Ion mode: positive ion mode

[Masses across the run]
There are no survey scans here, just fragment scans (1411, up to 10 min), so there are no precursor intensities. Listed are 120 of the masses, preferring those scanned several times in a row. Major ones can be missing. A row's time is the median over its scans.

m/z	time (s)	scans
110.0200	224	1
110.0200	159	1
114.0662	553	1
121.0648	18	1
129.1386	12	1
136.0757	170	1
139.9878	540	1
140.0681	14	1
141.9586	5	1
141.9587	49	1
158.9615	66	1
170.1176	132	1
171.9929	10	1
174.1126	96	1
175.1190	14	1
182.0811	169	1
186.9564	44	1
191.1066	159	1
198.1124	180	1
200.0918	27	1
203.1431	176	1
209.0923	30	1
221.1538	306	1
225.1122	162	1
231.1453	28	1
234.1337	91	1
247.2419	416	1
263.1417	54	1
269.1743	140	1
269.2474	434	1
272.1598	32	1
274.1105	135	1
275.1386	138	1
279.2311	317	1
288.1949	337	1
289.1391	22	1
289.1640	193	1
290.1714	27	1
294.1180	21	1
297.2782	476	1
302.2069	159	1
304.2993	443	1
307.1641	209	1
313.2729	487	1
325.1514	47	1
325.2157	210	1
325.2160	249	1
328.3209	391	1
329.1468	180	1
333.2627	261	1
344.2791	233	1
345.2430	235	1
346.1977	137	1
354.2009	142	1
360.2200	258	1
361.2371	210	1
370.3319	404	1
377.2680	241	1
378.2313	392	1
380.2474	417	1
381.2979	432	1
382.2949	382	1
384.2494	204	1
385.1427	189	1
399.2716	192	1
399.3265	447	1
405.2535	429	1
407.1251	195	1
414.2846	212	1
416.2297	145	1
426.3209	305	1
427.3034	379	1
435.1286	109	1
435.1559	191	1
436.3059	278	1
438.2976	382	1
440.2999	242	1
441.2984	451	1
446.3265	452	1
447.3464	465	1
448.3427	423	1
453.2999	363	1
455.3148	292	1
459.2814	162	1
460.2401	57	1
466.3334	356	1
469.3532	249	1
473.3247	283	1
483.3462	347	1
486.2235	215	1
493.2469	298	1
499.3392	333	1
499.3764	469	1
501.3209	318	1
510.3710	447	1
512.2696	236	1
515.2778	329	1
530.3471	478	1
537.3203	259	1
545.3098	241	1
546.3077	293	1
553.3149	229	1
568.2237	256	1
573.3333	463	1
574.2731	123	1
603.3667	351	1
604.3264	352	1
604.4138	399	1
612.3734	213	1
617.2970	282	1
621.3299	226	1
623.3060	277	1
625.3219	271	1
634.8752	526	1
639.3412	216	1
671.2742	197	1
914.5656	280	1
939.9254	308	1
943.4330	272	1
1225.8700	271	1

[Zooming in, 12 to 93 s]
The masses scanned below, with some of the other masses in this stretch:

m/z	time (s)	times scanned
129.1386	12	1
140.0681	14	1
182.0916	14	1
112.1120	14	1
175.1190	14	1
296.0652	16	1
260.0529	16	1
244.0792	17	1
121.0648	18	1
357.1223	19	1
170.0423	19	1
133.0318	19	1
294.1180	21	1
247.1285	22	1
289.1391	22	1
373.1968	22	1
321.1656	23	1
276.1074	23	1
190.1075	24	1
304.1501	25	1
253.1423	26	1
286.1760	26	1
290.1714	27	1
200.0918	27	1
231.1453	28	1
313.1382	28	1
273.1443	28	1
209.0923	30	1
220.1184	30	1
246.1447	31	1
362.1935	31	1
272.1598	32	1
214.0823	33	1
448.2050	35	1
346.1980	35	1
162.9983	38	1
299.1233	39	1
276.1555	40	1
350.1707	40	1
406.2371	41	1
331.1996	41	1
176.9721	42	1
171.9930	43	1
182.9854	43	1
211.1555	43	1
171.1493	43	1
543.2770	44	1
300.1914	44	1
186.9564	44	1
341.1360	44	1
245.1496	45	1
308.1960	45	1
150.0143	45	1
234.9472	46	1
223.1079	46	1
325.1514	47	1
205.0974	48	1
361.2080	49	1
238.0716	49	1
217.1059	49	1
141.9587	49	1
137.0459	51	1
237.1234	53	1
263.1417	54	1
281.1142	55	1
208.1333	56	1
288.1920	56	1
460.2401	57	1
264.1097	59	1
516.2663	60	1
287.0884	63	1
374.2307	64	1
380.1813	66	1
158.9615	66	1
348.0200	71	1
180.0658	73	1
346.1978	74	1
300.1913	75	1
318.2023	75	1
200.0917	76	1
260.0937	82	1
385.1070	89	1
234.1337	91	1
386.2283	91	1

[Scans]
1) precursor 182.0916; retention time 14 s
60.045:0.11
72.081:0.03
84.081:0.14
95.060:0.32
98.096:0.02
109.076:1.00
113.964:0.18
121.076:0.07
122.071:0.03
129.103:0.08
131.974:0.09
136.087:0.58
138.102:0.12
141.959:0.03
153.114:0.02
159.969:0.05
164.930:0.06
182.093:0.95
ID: Likely formula C8H11N3O2 ([M+H]+, ion C8H12N3O2+).
Possible structures for C8H11N3O2 [M+H]+ (probability): CC1NC(C(=O)O)Cc2[nH]cnc21: 0.34; CC1(C(=O)O)Cc2nc[nH]c2CN1: 0.05; not listed: 0.61
Annotated peaks: 60.045 = C2H6NO+; 84.081 = C5H10N+ loss of C3H2N2O2; 95.060 = C5H7N2+ loss of C3H5NO2; 109.076 = C6H9N2+ loss of C2H3NO2; 121.076 = C7H9N2+ loss of CH3NO2; 136.087 = C7H10N3+ loss of CH2O2; 138.102 = C7H12N3+ loss of CO2; 182.093 = precursor

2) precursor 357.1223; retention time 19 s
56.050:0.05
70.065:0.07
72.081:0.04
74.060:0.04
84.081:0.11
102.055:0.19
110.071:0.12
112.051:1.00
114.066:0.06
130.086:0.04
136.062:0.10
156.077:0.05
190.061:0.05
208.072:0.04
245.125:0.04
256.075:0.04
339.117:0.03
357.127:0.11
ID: Tentatively C[S+](CCC(N)C(=O)O)CC1=CC(O)C(n2ccc(N)nc2=O)O1 (C14H21N4O5S, [M]+).
Possible structures for C14H21N4O5S [M]+ (probability): C[S+](CCC(N)C(=O)O)CC1=CC(O)C(n2ccc(N)nc2=O)O1: 0.65; not listed: 0.35
Annotated peaks: 56.050 = C3H6N+; 70.065 = C4H8N+; 72.081 = C4H10N+; 84.081 = C5H10N+; 102.055 = C4H8NO2+; 110.071 = C5H8N3+; 112.051 = C4H6N3O+; 114.066 = C4H8N3O+; 130.086 = C6H12NO2+; 156.077 = C6H10N3O2+; 190.061 = C9H8N3O2+; 245.125 = C9H17N4O4+; 256.075 = C10H14N3O3S+; 357.127 = precursor

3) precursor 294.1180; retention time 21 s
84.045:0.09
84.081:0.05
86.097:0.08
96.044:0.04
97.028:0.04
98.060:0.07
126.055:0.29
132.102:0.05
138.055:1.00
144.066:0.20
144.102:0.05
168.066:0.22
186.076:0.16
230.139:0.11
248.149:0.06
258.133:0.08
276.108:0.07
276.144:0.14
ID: Tentatively N-Acetylmuramic Acid, CC(=O)NC1C(O)OC(CO)C(O)C1OC(C)C(=O)O (C11H19NO8, [M+H]+). Class: Organooxygen compounds.
Possible structures for C11H19NO8 [M+H]+ (probability): N-Acetylmuramic Acid, CC(=O)NC1C(O)OC(CO)C(O)C1OC(C)C(=O)O: 0.69; not listed: 0.31
Annotated peaks: 84.045 = C4H6NO+; 84.081 = C5H10N+; 86.097 = C5H12N+; 96.044 = C5H6NO+; 97.028 = C5H5O2+; 98.060 = C5H8NO+; 126.055 = C6H8NO2+; 132.102 = C6H14NO2+; 138.055 = C7H8NO2+; 144.066 = C6H10NO3+; 144.102 = C7H14NO2+; 168.066 = C8H10NO3+; 186.076 = C8H12NO4+; 276.108 = C11H18NO7+ loss of H2O

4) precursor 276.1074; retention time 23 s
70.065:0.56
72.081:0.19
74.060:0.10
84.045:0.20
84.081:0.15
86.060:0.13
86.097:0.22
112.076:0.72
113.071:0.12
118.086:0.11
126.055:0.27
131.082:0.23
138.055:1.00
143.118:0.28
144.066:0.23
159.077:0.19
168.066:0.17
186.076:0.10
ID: Appears at about the same time as scan 3, and the two masses fit one molecule, C11H19NO8, as [M+H]+ there and [M+H-H2O]+ here. The ion is then C11H18NO7+.
Possible structures (probability): N-Acetylmuramic Acid, CC(=O)NC1C(O)OC(CO)C(O)C1OC(C)C(=O)O as [M+H-H2O]+: 0.33; CC(O)=NC1C2OCC(O2)C(O)C1OC(C)C(=O)O as [M+H]+: 0.26; C=CC(=O)N(C(C)=O)C1C(O)OC(CO)C(O)C1O as [M+H]+: 0.21; not listed: 0.20
Annotated peaks: 70.065 = C4H8N+; 72.081 = C4H10N+; 74.060 = C3H8NO+; 84.045 = C4H6NO+; 84.081 = C5H10N+; 86.060 = C4H8NO+; 86.097 = C5H12N+; 112.076 = C6H10NO+; 118.086 = C5H12NO2+; 126.055 = C6H8NO2+; 138.055 = C7H8NO2+; 144.066 = C6H10NO3+; 168.066 = C8H10NO3+; 186.076 = C8H12NO4+ loss of C3H6O3

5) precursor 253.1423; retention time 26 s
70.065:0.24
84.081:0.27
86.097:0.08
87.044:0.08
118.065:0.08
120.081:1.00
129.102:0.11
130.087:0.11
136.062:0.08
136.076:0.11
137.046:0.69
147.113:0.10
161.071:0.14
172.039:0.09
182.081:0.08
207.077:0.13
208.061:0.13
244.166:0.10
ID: Small ions: 147.113 C6H15N2O2+, 137.046 C5H5N4O+, 130.087 C6H12NO2+, 129.102 C6H13N2O+, 120.081 C8H10N+, 118.065 C8H8N+, 87.044 C4H7O2+, 86.097 C5H12N+, 84.081 C5H10N+, 70.065 C4H8N+. Commonly read as 120.081 (phenylalanine immonium), 84.081 (lysine or pipecolate immonium), 70.065 (proline immonium), though other structures fit.

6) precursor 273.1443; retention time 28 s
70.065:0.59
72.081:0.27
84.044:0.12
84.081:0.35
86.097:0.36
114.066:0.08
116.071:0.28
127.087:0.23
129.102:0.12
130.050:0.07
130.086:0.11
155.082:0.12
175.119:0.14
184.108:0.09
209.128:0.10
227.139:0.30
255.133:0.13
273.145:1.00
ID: Likely formula C12H20N2O5 ([M+H]+, ion C12H21N2O5+). Class: Carboxylic acids and derivatives.
Possible structures for C12H20N2O5 [M+H]+ (probability): NCCCCC(NC(=O)CC=CCC(=O)O)C(=O)O (in silico): 0.15; NC(CCCCC(=O)O)C(=O)N1CCCC1C(=O)O: 0.06; not listed: 0.79
Annotated peaks: 70.065 = C4H8N+; 72.081 = C4H10N+; 84.044 = C4H6NO+; 84.081 = C5H10N+; 86.097 = C5H12N+; 116.071 = C5H10NO2+; 127.087 = C6H11N2O+; 129.102 = C6H13N2O+; 130.050 = C5H8NO3+; 130.086 = C6H12NO2+; 155.082 = C7H11N2O2+; 209.128 = C11H17N2O2+ loss of CH2O2 + H2O; 227.139 = C11H19N2O3+ loss of CH2O2; 255.133 = C12H19N2O4+ loss of H2O; 273.145 = precursor

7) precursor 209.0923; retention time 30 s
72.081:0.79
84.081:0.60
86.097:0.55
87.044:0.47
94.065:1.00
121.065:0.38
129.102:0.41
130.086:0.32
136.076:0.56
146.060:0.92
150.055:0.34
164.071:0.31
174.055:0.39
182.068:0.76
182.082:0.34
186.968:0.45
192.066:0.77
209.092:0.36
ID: Ion formula C10H13N2O3+; adduct and structure open.
Annotated peaks: 72.081 = C4H10N+; 84.081 = C5H10N+; 87.044 = C4H7O2+; 94.065 = C6H8N+; 121.065 = C8H9O+ loss of C2H4N2O2; 136.076 = C8H10NO+ loss of C2H3NO2; 146.060 = C9H8NO+ loss of CH5NO2; 150.055 = C8H8NO2+ loss of C2H5NO; 164.071 = C9H10NO2+ loss of CH3NO; 174.055 = C10H8NO2+ loss of H2O + NH3; 182.082 = C9H12NO3+ loss of HCN; 192.066 = C10H10NO3+ loss of NH3; 209.092 = precursor

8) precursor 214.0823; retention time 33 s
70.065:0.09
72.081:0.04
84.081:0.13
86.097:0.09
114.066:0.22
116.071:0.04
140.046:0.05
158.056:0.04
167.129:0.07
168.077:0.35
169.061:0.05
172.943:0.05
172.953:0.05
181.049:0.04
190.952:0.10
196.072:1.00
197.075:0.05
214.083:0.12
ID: Likely formula C8H11N3O4 ([M+H]+, ion C8H12N3O4+).
Annotated peaks: 70.065 = C4H8N+; 72.081 = C4H10N+; 84.081 = C5H10N+; 86.097 = C5H12N+; 114.066 = C4H8N3O+; 140.046 = C5H6N3O2+ loss of C3H6O2; 168.077 = C7H10N3O2+ loss of CH2O2; 169.061 = C7H9N2O3+ loss of CH3NO; 196.072 = C8H10N3O3+ loss of H2O; 214.083 = precursor

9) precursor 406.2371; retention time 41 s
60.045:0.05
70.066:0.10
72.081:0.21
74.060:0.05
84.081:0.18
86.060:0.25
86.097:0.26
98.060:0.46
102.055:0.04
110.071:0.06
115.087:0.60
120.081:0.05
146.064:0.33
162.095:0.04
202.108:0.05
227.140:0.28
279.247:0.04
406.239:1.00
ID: Small ions: 120.081 C8H10N+, 115.087 C5H11N2O+, 102.055 C4H8NO2+, 98.060 C5H8NO+, 86.097 C5H12N+, 86.060 C4H8NO+, 84.081 C5H10N+, 74.060 C3H8NO+, 72.081 C4H10N+, 70.066 C4H8N+, 60.045 C2H6NO+. Commonly read as 86.097 (leucine or isoleucine immonium), 84.081 (lysine or pipecolate immonium), 70.066 (proline immonium), though other structures fit. Candidate ion formulas, none certain: C18H36N3O5S+ 0.26.

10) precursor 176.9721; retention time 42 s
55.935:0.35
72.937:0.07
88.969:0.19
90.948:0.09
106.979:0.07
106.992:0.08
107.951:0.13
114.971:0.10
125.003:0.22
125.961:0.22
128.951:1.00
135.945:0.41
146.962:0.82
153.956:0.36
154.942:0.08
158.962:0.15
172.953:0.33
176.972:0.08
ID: Likely inorganic or metal-containing ion.

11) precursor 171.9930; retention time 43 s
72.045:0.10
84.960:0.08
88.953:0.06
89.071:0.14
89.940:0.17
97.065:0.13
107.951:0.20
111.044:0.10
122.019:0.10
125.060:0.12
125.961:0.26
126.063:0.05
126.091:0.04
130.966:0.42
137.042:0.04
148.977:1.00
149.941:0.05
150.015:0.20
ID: Likely inorganic or metal-containing ion.

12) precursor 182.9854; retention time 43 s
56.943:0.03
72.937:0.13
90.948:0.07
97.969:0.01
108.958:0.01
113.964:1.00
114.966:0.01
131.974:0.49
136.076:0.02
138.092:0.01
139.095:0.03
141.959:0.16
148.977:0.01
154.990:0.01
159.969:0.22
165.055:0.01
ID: Likely inorganic or metal-containing ion.

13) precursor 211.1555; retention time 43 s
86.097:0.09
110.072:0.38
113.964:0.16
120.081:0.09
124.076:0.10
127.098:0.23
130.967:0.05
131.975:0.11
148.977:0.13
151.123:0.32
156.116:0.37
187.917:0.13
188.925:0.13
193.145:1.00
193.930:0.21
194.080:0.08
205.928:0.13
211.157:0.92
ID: Ion formula probably C10H19N4O+.
Annotated peaks: 86.097 = C5H12N+; 110.072 = C5H8N3+; 120.081 = C8H10N+ loss of C2H9N3O; 124.076 = C7H10NO+ loss of C3H9N3; 127.098 = C5H11N4+ loss of C5H8O; 151.123 = C9H15N2+ loss of CH4N2O; 193.145 = C10H17N4+ loss of H2O; 211.157 = precursor

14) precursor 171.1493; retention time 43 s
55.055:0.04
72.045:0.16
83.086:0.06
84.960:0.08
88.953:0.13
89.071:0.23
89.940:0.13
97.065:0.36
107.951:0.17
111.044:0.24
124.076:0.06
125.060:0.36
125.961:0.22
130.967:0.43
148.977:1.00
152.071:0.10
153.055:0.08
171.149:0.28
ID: Ion formula probably C9H19N2O+. Much of the strong signal is not assigned to this ion.

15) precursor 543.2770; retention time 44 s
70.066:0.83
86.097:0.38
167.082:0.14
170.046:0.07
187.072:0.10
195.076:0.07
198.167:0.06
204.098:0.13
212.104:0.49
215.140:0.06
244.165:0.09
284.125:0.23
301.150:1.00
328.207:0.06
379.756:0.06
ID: Likely formula C23H38N6O9 ([M+H]+, ion C23H39N6O9+).
Annotated peaks: 70.066 = C4H8N+; 86.097 = C5H12N+; 167.082 = C8H11N2O2+; 187.072 = C8H7N6+; 204.098 = C7H14N3O4+; 212.104 = C11H16O4+•; 215.140 = C10H19N2O3+; 244.165 = C11H22N3O3+; 284.125 = C12H18N3O5+; 328.207 = C12H30N3O7+

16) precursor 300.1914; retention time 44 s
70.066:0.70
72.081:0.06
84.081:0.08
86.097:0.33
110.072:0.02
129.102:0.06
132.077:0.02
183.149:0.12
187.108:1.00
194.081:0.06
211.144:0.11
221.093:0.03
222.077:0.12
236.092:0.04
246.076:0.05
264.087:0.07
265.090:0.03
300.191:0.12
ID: Likely formula C14H25N3O4 ([M+H]+, ion C14H26N3O4+).
Possible structures for C14H25N3O4 [M+H]+ (probability): Ile-Pro-Ala, CCC(C)C(N)C(=O)N1CCCC1C(=O)NC(C)C(=O)O: 0.16; Leu-Pro-Ala, CC(C)CC(N)C(=O)N1CCCC1C(=O)NC(C)C(=O)O: 0.11; not listed: 0.73
Annotated peaks: 70.066 = C4H8N+; 72.081 = C4H10N+; 84.081 = C5H10N+; 86.097 = C5H12N+; 129.102 = C6H13N2O+; 183.149 = C10H19N2O+; 187.108 = C8H15N2O3+; 211.144 = C11H19N2O2+ loss of C3H7NO2; 300.191 = precursor

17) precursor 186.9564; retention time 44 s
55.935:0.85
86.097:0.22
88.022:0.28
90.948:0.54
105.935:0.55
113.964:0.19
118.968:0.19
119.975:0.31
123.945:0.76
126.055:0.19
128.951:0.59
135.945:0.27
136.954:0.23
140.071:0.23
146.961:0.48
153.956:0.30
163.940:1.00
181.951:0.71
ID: Likely inorganic or metal-containing ion.

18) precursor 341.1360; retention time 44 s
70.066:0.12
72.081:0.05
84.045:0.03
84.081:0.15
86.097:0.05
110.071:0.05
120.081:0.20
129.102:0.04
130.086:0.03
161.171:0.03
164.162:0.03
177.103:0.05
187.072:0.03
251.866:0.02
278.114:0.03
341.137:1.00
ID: Small ions: 130.086 C6H12NO2+, 120.081 C8H10N+, 86.097 C5H12N+, 84.081 C5H10N+, 84.045 C4H6NO+, 72.081 C4H10N+, 70.066 C4H8N+. Commonly read as 120.081 (phenylalanine immonium), 86.097 (leucine or isoleucine immonium), 84.081 (lysine or pipecolate immonium), though other structures fit.

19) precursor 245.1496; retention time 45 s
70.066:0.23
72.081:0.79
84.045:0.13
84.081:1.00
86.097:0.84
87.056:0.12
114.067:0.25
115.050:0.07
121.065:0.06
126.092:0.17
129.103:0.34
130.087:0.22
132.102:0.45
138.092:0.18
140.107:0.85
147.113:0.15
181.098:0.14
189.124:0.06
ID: Likely formula C11H20N2O4 ([M+H]+, ion C11H21N2O4+). Class: Carboxylic acids and derivatives.
Annotated peaks: 70.066 = C4H8N+; 72.081 = C4H10N+; 84.045 = C4H6NO+; 84.081 = C5H10N+; 86.097 = C5H12N+; 87.056 = C3H7N2O+; 115.050 = C4H7N2O2+; 121.065 = C8H9O+; 126.092 = C7H12NO+; 129.103 = C6H13N2O+; 130.087 = C6H12NO2+; 132.102 = C6H14NO2+; 138.092 = C8H12NO+; 140.107 = C8H14NO+; 147.113 = C6H15N2O2+ loss of C5H6O2; 181.098 = C9H13N2O2+; 189.124 = C8H17N2O3+ loss of C3H4O

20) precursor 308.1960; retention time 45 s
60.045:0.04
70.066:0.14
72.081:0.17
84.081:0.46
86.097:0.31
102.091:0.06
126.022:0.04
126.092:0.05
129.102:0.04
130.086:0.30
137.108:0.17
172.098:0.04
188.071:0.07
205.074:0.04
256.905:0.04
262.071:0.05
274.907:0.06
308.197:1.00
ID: Ion formula probably C16H26N3O3+. Class: Carboxylic acids and derivatives. This scan alone may not settle the call.
Possible structures for C16H25N3O3 [M+H]+ (probability): CC(=O)NC(CCCCn1c(C)nc2c1CCCC2)C(=O)O (in silico): 0.07; CC(=O)NC(CCCCn1ccnc1C1CCCC1)C(=O)O (in silico): 0.03; not listed: 0.90
Annotated peaks: 60.045 = C2H6NO+; 70.066 = C4H8N+; 72.081 = C4H10N+; 84.081 = C5H10N+; 86.097 = C5H12N+; 102.091 = C5H12NO+; 126.092 = C7H12NO+; 129.102 = C6H13N2O+; 130.086 = C6H12NO2+; 137.108 = C8H13N2+; 172.098 = C8H14NO3+; 308.197 = precursor

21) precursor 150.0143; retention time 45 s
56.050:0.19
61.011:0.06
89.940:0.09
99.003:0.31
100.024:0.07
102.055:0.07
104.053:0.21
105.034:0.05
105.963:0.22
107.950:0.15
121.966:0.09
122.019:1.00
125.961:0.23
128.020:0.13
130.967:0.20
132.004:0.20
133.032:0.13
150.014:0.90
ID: Losses from the precursor: H2O to 132.004, CO to 122.019.

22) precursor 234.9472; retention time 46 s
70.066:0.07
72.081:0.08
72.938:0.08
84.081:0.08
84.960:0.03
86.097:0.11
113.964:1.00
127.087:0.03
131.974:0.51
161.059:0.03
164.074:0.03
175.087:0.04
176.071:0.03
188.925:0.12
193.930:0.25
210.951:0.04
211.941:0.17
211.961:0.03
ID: Likely inorganic or metal-containing ion.

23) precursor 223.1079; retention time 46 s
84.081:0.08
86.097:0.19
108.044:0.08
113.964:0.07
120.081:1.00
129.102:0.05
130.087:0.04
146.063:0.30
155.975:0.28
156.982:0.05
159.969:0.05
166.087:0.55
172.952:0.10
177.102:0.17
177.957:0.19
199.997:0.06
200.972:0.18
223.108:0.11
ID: Likely Glycyl-phenylalanine, NCC(=O)NC(Cc1ccccc1)C(=O)O or a close isomer (C11H14N2O3, [M+H]+). Class: Carboxylic acids and derivatives.
Annotated peaks: 84.081 = C5H10N+; 86.097 = C5H12N+; 108.044 = C6H6NO+; 120.081 = C8H10N+; 130.087 = C6H12NO2+ loss of C5H3NO; 166.087 = C9H12NO2+ loss of C2H3NO; 177.102 = C10H13N2O+ loss of CH2O2; 223.108 = precursor

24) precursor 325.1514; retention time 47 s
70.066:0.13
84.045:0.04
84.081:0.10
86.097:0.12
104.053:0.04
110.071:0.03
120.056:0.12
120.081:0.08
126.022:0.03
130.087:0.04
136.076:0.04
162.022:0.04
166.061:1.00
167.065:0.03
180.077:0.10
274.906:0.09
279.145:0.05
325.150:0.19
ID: Small ions: 120.081 C8H10N+, 86.097 C5H12N+, 84.081 C5H10N+, 70.066 C4H8N+. Candidate ion formulas, none certain: C14H21N4O5+ 0.08.

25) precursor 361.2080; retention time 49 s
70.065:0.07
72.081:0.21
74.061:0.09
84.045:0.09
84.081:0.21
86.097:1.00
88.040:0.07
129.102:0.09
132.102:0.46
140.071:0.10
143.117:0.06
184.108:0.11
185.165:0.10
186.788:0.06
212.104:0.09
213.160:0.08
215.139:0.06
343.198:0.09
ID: Tentatively Gln-Thr-Leu, CC(C)CC(NC(=O)C(NC(=O)C(N)CCC(N)=O)C(C)O)C(=O)O or a related isomer (C15H28N4O6, [M+H]+).
Possible structures for C15H28N4O6 [M+H]+ (probability): Gln-Thr-Leu, CC(C)CC(NC(=O)C(NC(=O)C(N)CCC(N)=O)C(C)O)C(=O)O: 0.30; Gln-Thr-Ile, CCC(C)C(NC(=O)C(NC(=O)C(N)CCC(N)=O)C(C)O)C(=O)O: 0.11; not listed: 0.59
Annotated peaks: 70.065 = C4H8N+; 72.081 = C4H10N+; 74.061 = C3H8NO+; 84.045 = C4H6NO+; 84.081 = C5H10N+; 86.097 = C5H12N+; 88.040 = C3H6NO2+; 129.102 = C6H13N2O+; 132.102 = C6H14NO2+; 140.071 = C7H10NO2+; 184.108 = C8H14N3O2+; 185.165 = C10H21N2O+; 213.160 = C11H21N2O2+; 215.139 = C10H19N2O3+; 343.198 = C15H27N4O5+ loss of H2O

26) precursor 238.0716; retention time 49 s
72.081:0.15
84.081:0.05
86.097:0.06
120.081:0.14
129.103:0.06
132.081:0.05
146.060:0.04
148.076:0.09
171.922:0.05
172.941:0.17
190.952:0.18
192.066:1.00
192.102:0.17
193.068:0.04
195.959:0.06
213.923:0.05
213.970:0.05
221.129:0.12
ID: Likely formula C11H11NO5 ([M+H]+, ion C11H12NO5+).
Possible structures for C11H11NO5 [M+H]+ (probability): N-(carboxycarbonyl)-phenylalanine, O=C(O)C(=O)NC(Cc1ccccc1)C(=O)O: 0.40; not listed: 0.60
Annotated peaks: 120.081 = C8H10N+; 132.081 = C9H10N+; 146.060 = C9H8NO+ loss of C2H4O4; 148.076 = C9H10NO+ loss of C2H2O4; 192.066 = C10H10NO3+ loss of CH2O2

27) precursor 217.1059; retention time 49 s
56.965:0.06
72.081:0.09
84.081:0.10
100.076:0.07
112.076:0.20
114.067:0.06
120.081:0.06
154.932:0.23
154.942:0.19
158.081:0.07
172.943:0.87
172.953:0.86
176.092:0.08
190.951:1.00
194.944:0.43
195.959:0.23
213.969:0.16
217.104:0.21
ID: Small ions: 158.081 C7H12NO3+, 120.081 C8H10N+, 112.076 C6H10NO+, 84.081 C5H10N+, 72.081 C4H10N+.

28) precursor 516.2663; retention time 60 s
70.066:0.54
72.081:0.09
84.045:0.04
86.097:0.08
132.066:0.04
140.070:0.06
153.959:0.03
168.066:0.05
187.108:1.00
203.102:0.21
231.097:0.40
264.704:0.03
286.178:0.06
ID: Likely formula C22H37N5O9 ([M+H]+, ion C22H38N5O9+).
Annotated peaks: 70.066 = C4H8N+; 72.081 = C4H10N+; 86.097 = C5H12N+; 132.066 = C5H10NO3+; 140.070 = C7H10NO2+; 168.066 = C8H10NO3+; 187.108 = C8H15N2O3+; 203.102 = C8H15N2O4+; 231.097 = C9H15N2O5+

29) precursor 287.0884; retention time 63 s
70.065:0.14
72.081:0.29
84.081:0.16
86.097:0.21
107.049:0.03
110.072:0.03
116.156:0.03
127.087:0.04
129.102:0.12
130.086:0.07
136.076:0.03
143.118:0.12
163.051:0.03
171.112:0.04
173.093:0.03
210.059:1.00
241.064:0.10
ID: Small ions: 130.086 C6H12NO2+, 129.102 C6H13N2O+, 86.097 C5H12N+, 84.081 C5H10N+, 72.081 C4H10N+, 70.065 C4H8N+. Commonly read as 86.097 (leucine or isoleucine immonium), 84.081 (lysine or pipecolate immonium), though other structures fit. Candidate ion formulas, none certain: C12H19N2O2S2+ 0.32.

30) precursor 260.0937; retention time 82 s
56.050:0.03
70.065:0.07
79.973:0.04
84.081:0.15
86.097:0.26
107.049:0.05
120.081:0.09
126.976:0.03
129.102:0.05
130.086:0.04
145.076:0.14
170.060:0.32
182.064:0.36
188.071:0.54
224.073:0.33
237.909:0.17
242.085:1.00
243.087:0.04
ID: Ion formula probably C11H18NO4S+.
Annotated peaks: 70.065 = C4H8N+; 84.081 = C5H10N+; 86.097 = C5H12N+; 107.049 = C7H7O+; 120.081 = C8H10N+; 130.086 = C6H12NO2+; 170.060 = C11H8NO+; 182.064 = C9H12NOS+ loss of C2H6O3; 188.071 = C11H10NO2+; 224.073 = C11H14NO2S+ loss of 2 H2O; 242.085 = C11H16NO3S+ loss of H2O

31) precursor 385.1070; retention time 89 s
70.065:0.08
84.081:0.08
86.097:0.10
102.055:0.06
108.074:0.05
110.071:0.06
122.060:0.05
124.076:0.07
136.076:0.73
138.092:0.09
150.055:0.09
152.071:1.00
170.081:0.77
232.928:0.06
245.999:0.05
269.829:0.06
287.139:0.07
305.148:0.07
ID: Small ions: 170.081 C8H12NO3+, 152.071 C8H10NO2+, 138.092 C8H12NO+, 136.076 C8H10NO+, 124.076 C7H10NO+, 110.071 C5H8N3+, 102.055 C4H8NO2+, 86.097 C5H12N+, 84.081 C5H10N+, 70.065 C4H8N+. Commonly read as 136.076 (tyrosine immonium), though other structures fit. Candidate ion formulas, none certain: C16H21N2O7S+ 0.35.

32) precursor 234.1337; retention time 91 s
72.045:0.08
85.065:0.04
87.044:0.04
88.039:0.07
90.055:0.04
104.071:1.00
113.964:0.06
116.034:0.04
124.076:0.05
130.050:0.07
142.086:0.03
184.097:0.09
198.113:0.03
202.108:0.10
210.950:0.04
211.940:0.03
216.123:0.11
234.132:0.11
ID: Ion formula C10H20NO5+; adduct and structure open. Class: Carboxylic acids and derivatives.
Annotated peaks: 72.045 = C3H6NO+; 85.065 = C5H9O+; 88.039 = C3H6NO2+; 90.055 = C3H8NO2+; 104.071 = C4H10NO2+; 116.034 = C4H6NO3+; 124.076 = C7H10NO+; 130.050 = C5H8NO3+; 184.097 = C9H14NO3+; 202.108 = C9H16NO4+ loss of CH4O; 216.123 = C10H18NO4+ loss of H2O; 234.132 = precursor

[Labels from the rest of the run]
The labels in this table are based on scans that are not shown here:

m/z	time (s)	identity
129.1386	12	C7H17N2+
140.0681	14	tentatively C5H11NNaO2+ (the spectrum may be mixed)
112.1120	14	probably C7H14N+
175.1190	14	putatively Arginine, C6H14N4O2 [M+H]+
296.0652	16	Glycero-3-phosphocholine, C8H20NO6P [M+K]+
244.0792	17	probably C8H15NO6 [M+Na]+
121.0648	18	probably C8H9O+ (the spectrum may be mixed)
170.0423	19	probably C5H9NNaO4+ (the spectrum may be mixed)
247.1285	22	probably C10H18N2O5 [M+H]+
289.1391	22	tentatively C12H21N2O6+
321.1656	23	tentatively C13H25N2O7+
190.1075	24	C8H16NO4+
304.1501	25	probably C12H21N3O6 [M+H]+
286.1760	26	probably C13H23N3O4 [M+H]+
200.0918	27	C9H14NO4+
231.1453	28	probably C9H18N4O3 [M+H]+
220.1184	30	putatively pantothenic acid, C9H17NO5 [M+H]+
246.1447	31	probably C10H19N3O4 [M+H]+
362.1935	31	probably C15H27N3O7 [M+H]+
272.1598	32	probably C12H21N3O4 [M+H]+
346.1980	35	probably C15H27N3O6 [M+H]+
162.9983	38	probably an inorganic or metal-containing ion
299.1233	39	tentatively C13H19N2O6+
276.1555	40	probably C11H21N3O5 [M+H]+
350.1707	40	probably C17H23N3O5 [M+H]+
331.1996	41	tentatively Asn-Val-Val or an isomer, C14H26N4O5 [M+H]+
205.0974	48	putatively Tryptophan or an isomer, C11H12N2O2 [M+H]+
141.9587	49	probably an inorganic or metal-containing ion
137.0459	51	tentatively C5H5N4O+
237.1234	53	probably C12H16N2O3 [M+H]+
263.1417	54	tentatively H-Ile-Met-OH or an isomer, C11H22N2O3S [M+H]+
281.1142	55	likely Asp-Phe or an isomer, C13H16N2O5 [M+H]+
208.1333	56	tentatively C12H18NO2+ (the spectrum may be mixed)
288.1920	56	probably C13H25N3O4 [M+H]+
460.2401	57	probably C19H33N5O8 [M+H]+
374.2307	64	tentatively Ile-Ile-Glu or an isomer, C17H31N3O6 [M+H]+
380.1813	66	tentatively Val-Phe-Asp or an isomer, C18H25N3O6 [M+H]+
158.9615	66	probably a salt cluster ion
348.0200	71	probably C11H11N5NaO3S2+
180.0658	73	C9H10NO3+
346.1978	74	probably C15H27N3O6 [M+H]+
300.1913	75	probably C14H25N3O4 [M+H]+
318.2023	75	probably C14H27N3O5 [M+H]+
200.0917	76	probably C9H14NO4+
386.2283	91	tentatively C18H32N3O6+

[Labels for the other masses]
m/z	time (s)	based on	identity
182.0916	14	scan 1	probably C8H11N3O2 [M+H]+
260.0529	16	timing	probably [M+K]+ of the molecule that gives 244.0792 (C8H15NO6)
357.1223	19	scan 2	tentatively C[S+](CCC(N)C(=O)O)CC1=CC(O)C(n2ccc(N)nc2=O)O1, C14H21N4O5S [M]+
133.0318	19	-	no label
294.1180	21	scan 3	tentatively N-Acetylmuramic Acid, C11H19NO8 [M+H]+
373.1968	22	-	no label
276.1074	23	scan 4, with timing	probably [M+H-H2O]+ of the molecule that gives 294.1180 (tentatively N-Acetylmuramic Acid)
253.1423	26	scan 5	no label
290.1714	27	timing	probably [M+NH4]+ of the molecule that gives 273.1443 (C12H20N2O5)
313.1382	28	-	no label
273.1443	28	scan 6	probably C12H20N2O5 [M+H]+
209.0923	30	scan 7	C10H13N2O3+
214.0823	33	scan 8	probably C8H11N3O4 [M+H]+
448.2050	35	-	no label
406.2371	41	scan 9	no label
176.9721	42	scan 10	probably an inorganic or metal-containing ion
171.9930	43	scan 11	probably an inorganic or metal-containing ion
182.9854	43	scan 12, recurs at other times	probably an inorganic or metal-containing ion (perhaps background, or a peak's tail)
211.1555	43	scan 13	tentatively C10H19N4O+
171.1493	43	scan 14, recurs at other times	tentatively C9H19N2O+ (the spectrum may be mixed) (perhaps background, or a peak's tail)
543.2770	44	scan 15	probably C23H38N6O9 [M+H]+
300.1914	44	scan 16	probably C14H25N3O4 [M+H]+
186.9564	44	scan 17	probably an inorganic or metal-containing ion
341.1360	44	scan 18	no label
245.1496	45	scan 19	probably C11H20N2O4 [M+H]+
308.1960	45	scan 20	tentatively C16H26N3O3+
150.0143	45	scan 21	no label
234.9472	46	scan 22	probably an inorganic or metal-containing ion
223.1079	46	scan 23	likely Glycyl-phenylalanine or an isomer, C11H14N2O3 [M+H]+
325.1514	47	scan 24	no label
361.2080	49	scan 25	tentatively Gln-Thr-Leu or an isomer, C15H28N4O6 [M+H]+
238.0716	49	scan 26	probably C11H11NO5 [M+H]+
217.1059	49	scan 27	no label
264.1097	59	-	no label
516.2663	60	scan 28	probably C22H37N5O9 [M+H]+
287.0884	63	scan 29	no label
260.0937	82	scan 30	tentatively C11H18NO4S+
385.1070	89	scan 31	no label
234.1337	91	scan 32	C10H20NO5+

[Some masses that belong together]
- At 17 s, 2 masses probably come from one molecule, C8H15NO6: 244.0792 [M+Na]+ and 260.0529 [M+K]+.
- At 21 s, 2 masses probably come from one molecule, tentatively N-Acetylmuramic Acid (C11H19NO8): 294.1180 [M+H]+ and 276.1074 [M+H-H2O]+.
- At 28 s, 2 masses probably come from one molecule, C12H20N2O5: 273.1443 [M+H]+ and 290.1714 [M+NH4]+.